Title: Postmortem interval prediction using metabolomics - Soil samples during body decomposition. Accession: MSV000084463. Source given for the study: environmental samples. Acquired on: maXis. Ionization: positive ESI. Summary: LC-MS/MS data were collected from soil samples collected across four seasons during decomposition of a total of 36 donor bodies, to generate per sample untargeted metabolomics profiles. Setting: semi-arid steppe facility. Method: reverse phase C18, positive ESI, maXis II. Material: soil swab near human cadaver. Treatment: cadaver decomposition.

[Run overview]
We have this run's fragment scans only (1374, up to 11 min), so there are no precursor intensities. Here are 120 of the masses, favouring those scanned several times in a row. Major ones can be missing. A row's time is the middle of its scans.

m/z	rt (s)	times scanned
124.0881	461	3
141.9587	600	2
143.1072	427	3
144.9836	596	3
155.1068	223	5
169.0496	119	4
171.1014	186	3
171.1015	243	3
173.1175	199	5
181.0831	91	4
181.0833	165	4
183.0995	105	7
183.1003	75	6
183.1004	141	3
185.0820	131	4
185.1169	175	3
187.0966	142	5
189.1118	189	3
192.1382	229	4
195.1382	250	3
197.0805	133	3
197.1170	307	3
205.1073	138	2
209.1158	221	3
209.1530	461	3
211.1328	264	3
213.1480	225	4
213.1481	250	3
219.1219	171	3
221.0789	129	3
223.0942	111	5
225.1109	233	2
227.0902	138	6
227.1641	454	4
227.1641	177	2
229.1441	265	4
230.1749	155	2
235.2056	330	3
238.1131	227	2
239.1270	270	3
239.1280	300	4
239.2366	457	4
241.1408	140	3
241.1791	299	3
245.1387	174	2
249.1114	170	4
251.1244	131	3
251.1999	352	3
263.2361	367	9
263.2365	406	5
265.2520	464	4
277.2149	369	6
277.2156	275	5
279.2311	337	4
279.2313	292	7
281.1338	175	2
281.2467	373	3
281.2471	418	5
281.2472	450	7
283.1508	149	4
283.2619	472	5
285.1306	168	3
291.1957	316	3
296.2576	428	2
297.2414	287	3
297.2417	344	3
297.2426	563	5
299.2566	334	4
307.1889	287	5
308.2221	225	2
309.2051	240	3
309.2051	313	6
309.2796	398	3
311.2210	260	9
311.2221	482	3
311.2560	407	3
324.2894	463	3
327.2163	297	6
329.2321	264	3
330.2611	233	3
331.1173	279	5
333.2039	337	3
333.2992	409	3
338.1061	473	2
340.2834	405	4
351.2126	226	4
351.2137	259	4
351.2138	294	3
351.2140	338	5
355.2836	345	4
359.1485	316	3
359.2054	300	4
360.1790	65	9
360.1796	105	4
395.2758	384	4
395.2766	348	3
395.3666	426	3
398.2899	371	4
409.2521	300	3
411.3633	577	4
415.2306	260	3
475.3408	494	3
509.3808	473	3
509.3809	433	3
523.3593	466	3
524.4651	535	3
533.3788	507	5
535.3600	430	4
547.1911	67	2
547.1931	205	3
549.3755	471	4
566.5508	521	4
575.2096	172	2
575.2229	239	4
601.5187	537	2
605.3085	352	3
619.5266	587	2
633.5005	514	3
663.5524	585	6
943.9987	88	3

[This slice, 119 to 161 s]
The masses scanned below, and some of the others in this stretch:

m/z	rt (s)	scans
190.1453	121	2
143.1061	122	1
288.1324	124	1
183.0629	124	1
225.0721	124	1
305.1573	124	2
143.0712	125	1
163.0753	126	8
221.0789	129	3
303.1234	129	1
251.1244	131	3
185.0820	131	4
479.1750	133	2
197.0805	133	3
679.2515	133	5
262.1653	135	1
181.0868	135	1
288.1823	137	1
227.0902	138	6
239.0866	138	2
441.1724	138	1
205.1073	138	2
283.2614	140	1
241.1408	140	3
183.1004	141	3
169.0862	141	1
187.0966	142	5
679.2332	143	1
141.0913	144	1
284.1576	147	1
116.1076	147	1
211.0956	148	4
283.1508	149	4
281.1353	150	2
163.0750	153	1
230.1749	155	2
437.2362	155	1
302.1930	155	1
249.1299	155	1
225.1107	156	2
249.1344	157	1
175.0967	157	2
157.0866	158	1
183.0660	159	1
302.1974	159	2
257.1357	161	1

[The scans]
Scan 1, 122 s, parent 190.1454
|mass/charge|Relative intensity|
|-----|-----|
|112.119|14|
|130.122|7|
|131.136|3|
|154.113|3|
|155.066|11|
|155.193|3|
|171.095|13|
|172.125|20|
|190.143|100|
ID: Ion formula C9H20NO3+; adduct and structure open. This scan alone may not settle the call.

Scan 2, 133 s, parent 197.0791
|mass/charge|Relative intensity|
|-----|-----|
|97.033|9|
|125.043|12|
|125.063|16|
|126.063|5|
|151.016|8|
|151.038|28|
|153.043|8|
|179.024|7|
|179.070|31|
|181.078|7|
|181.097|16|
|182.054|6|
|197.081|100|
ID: Ion formula C10H13O4+; adduct and structure open. This scan alone may not settle the call.

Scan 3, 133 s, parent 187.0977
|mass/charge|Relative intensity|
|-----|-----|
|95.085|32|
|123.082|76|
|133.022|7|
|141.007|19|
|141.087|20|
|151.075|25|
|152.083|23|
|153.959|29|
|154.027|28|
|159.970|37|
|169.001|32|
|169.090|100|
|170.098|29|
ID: Losses from the precursor: CH2O2 + H2O to 123.082. Small ions: 123.082 C8H11O+. No formula scored well. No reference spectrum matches.

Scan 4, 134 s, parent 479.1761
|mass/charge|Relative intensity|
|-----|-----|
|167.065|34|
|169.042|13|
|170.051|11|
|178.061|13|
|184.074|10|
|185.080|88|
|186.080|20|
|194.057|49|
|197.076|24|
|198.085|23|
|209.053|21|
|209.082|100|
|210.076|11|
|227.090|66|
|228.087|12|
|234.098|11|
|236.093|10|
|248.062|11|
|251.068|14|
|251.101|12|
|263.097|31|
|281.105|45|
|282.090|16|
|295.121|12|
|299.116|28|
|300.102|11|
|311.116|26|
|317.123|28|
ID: Likely formula C20H30O13 ([M+H]+, ion C20H31O13+).
Possible structures for C20H30O13 [M+H]+ (probability): Kelampayoside A, COc1cc(OC2OC(COC3OCC(O)(CO)C3O)C(O)C(O)C2O)cc(OC)c1OC 0.17 | COc1cc(OC2OC(COC3OCC(O)C(O)C3O)C(O)C(O)C2O)cc(OC)c1OC 0.09 | something else 0.74
Peak formulas, by exact mass: m/z 317.123 C14H21O8+ | m/z 311.116 C15H19O7+ | m/z 295.121 C15H19O6+ | m/z 281.105 C14H17O6+ | m/z 251.068 C16H11O3+ | m/z 227.090 C11H15O5+ | m/z 209.082 C11H13O4+ | m/z 185.080 C9H13O4+

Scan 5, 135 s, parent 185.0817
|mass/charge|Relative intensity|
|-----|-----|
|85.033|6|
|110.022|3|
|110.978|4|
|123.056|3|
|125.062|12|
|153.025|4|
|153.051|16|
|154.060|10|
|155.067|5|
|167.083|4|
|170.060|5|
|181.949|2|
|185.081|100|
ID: Best ion formula, uncertain: C9H13O4+. Possibly formed in the source.

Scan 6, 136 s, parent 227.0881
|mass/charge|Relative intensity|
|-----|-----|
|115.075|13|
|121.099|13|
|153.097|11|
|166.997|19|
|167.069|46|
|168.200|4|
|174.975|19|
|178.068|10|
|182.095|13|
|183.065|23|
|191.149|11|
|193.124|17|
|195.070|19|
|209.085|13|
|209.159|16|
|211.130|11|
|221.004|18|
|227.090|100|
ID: Best ion formula, uncertain: C11H15O5+. This scan alone may not settle the call.

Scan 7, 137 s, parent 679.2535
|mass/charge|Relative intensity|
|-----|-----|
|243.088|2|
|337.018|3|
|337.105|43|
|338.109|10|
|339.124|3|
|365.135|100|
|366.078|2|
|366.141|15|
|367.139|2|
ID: Tentative formulas, best first: C28H43N2O17+, score 0.09. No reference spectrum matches.

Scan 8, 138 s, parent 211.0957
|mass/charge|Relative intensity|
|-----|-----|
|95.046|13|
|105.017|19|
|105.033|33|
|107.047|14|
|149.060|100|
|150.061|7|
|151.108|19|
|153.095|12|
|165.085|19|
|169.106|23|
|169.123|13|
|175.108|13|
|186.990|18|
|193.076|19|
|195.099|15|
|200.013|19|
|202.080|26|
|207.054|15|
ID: Ion formula C11H15O4+; adduct and structure open. This scan alone may not settle the call.

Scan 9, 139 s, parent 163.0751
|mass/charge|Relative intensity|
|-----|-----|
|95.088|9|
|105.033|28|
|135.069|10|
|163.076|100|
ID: Likely formula C10H10O2 ([M+H]+, ion C10H11O2+).
Possible structures for C10H10O2 [M+H]+ (probability): Allyl benzoate, C=CCOC(=O)c1ccccc1 0.25 | Benzoylacetone, CC(=O)CC(=O)c1ccccc1 0.17 | 1-(7-methoxycyclohepta-1,3,4,6-tetraen-1-yl)ethanone, COC1=CC=C=CC=C1C(C)=O 0.14 | something else 0.44
Peak formulas, by exact mass: m/z 163.076 precursor | m/z 105.033 C7H5O+ loss of C3H6O

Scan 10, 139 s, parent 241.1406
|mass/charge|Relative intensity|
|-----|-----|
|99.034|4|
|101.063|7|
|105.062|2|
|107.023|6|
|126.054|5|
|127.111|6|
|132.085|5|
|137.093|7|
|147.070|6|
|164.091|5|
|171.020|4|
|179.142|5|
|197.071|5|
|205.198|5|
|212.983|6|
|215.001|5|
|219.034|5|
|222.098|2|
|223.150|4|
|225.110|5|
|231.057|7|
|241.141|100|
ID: Best ion formula, uncertain: C13H21O4+. This spectrum alone may not be enough to confirm it.

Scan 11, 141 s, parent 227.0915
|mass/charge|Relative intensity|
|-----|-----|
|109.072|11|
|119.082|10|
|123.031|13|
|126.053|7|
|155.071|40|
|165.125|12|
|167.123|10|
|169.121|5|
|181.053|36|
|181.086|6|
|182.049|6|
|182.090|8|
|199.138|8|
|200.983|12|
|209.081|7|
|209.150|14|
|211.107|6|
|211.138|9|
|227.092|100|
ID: Best ion formula, uncertain: C11H15O5+. This scan alone may not settle the call.

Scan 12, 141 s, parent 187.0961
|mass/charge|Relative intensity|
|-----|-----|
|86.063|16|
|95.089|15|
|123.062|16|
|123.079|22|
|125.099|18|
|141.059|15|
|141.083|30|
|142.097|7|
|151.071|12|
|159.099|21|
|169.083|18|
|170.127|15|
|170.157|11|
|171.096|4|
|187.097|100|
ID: Ion formula C9H15O4+; adduct and structure open. This scan alone may not settle the call.

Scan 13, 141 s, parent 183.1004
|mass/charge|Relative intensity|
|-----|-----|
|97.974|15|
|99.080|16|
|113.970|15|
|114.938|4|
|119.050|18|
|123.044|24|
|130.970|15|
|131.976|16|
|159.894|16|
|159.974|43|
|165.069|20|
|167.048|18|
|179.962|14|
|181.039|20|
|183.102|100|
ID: Best ion formula, uncertain: C10H15O3+. This scan alone may not settle the call.

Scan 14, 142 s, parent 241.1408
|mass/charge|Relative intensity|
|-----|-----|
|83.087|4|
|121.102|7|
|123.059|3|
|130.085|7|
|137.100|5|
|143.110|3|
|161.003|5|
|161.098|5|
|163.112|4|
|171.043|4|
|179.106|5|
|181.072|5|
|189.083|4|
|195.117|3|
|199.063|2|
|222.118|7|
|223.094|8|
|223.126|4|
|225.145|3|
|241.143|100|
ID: Small ions: 121.102 C9H13+, 83.087 C6H11+. No formula scored well. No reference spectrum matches.

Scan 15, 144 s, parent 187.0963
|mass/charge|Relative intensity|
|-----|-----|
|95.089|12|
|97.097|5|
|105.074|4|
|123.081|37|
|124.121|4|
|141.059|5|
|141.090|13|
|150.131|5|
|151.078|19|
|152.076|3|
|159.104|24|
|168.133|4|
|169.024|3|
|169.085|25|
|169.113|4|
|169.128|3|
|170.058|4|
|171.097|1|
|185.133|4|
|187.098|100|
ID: Likely formula C9H14O4 ([M+H]+, ion C9H15O4+).

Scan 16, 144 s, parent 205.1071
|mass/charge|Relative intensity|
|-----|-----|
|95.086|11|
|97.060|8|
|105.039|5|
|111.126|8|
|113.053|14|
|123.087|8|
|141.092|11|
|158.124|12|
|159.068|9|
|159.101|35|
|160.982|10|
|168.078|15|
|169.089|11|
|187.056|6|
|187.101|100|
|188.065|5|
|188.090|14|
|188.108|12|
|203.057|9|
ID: Best ion formula, uncertain: C9H17O5+. Another ion of the same compound would help confirm this. Much of the strong signal is not assigned to this ion.

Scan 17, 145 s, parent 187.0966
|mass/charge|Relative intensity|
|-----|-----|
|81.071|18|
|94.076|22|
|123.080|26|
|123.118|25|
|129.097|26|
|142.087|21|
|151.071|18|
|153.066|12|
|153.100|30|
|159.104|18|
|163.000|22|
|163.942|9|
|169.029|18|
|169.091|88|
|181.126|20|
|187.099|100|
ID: Losses from the precursor: CH2O2 + H2O to 123.080. Small ions: 81.071 C6H9+. No formula scored well. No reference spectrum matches.

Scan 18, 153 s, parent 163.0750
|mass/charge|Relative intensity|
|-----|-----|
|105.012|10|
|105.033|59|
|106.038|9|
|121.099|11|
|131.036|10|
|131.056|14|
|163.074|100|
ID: Likely formula C10H10O2 ([M+H]+, ion C10H11O2+).
Possible structures for C10H10O2 [M+H]+ (probability): Benzoylacetone, CC(=O)CC(=O)c1ccccc1 0.41 | Allyl benzoate, C=CCOC(=O)c1ccccc1 0.10 | 1-(7-methoxycyclohepta-1,3,4,6-tetraen-1-yl)ethanone, COC1=CC=C=CC=C1C(C)=O 0.09 | something else 0.40
Peak formulas, by exact mass: m/z 163.074 precursor | m/z 105.033 C7H5O+ loss of C3H6O

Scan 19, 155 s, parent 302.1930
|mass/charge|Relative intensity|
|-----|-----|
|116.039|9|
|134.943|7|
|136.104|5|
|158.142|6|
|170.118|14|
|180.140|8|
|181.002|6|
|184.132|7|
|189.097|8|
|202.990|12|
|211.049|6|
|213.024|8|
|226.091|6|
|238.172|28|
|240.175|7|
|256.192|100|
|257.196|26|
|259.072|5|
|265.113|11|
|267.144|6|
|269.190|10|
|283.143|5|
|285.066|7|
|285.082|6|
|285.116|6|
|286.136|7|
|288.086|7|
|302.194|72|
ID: Likely formula C15H27NO5 ([M+H]+, ion C15H28NO5+). This scan alone may not settle the call.
Peak formulas, by exact mass: m/z 302.194 precursor | m/z 256.192 C14H26NO3+ loss of CH2O2 | m/z 184.132 C10H18NO2+ | m/z 180.140 C11H18NO+ | m/z 170.118 C9H16NO2+

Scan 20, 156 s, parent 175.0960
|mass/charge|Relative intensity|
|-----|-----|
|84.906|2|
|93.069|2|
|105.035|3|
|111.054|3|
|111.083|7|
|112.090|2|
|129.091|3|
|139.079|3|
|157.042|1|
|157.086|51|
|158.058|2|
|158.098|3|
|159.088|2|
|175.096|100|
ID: Likely formula C8H14O4 ([M+H]+, ion C8H15O4+).
Possible structures for C8H14O4 [M+H]+ (probability): Suberic acid, O=C(O)CCCCCCC(=O)O 0.29 | something else 0.71
Peak formulas, by exact mass: m/z 175.096 precursor | m/z 157.086 C8H13O3+ loss of H2O | m/z 129.091 C7H13O2+ loss of CH2O2 | m/z 105.035 C7H5O+

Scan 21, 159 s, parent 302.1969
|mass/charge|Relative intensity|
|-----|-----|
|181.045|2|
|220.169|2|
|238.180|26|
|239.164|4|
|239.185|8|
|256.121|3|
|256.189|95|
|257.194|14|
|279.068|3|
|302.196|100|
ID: Likely formula C15H27NO5 ([M+H]+, ion C15H28NO5+).
Peak formulas, by exact mass: m/z 302.196 precursor | m/z 256.189 C14H26NO3+ loss of CH2O2 | m/z 238.180 C14H24NO2+ loss of CH2O2 + H2O

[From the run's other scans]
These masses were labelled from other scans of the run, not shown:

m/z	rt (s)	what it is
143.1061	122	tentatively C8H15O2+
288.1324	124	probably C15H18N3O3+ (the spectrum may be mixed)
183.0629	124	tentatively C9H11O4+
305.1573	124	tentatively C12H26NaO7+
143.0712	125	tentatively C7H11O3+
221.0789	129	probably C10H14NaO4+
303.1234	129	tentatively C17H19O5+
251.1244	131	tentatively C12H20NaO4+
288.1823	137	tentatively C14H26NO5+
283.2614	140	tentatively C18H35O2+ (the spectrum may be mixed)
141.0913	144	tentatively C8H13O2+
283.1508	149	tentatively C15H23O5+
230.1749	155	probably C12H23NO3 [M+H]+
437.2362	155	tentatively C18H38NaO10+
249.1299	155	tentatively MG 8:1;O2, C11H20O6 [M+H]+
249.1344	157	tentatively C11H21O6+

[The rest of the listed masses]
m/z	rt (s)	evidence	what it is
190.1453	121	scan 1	probably C9H20NO3+
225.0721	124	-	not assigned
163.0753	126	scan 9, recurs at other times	probably C10H10O2 [M+H]+ (perhaps background, or a peak's tail)
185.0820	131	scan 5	tentatively C9H13O4+
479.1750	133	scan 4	probably C20H30O13 [M+H]+
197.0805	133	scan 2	probably C10H13O4+
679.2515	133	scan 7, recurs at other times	not assigned (perhaps background, or a peak's tail)
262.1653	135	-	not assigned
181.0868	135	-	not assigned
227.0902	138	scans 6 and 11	tentatively C11H15O5+
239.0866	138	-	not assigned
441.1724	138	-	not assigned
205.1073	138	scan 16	tentatively C9H17O5+ (the spectrum may be mixed)
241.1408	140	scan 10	tentatively C13H21O4+
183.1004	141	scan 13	tentatively C10H15O3+
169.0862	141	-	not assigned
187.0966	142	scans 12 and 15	probably C9H14O4 [M+H]+
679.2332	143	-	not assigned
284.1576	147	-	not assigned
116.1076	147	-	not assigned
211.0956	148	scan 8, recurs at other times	probably C11H15O4+ (perhaps background, or a peak's tail)
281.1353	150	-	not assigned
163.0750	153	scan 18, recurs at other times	probably C10H10O2 [M+H]+ (perhaps background, or a peak's tail)
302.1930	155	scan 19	probably C15H27NO5 [M+H]+
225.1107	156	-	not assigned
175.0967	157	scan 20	probably C8H14O4 [M+H]+
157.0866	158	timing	probably [M+H-H2O]+ of the molecule that gives 175.0967 (C8H14O4)
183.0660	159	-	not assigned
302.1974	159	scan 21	probably C15H27NO5 [M+H]+
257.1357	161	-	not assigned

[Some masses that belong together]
- At 157 s, 2 masses probably come from one molecule, C8H14O4: 175.0967 [M+H]+ and 157.0866 [M+H-H2O]+.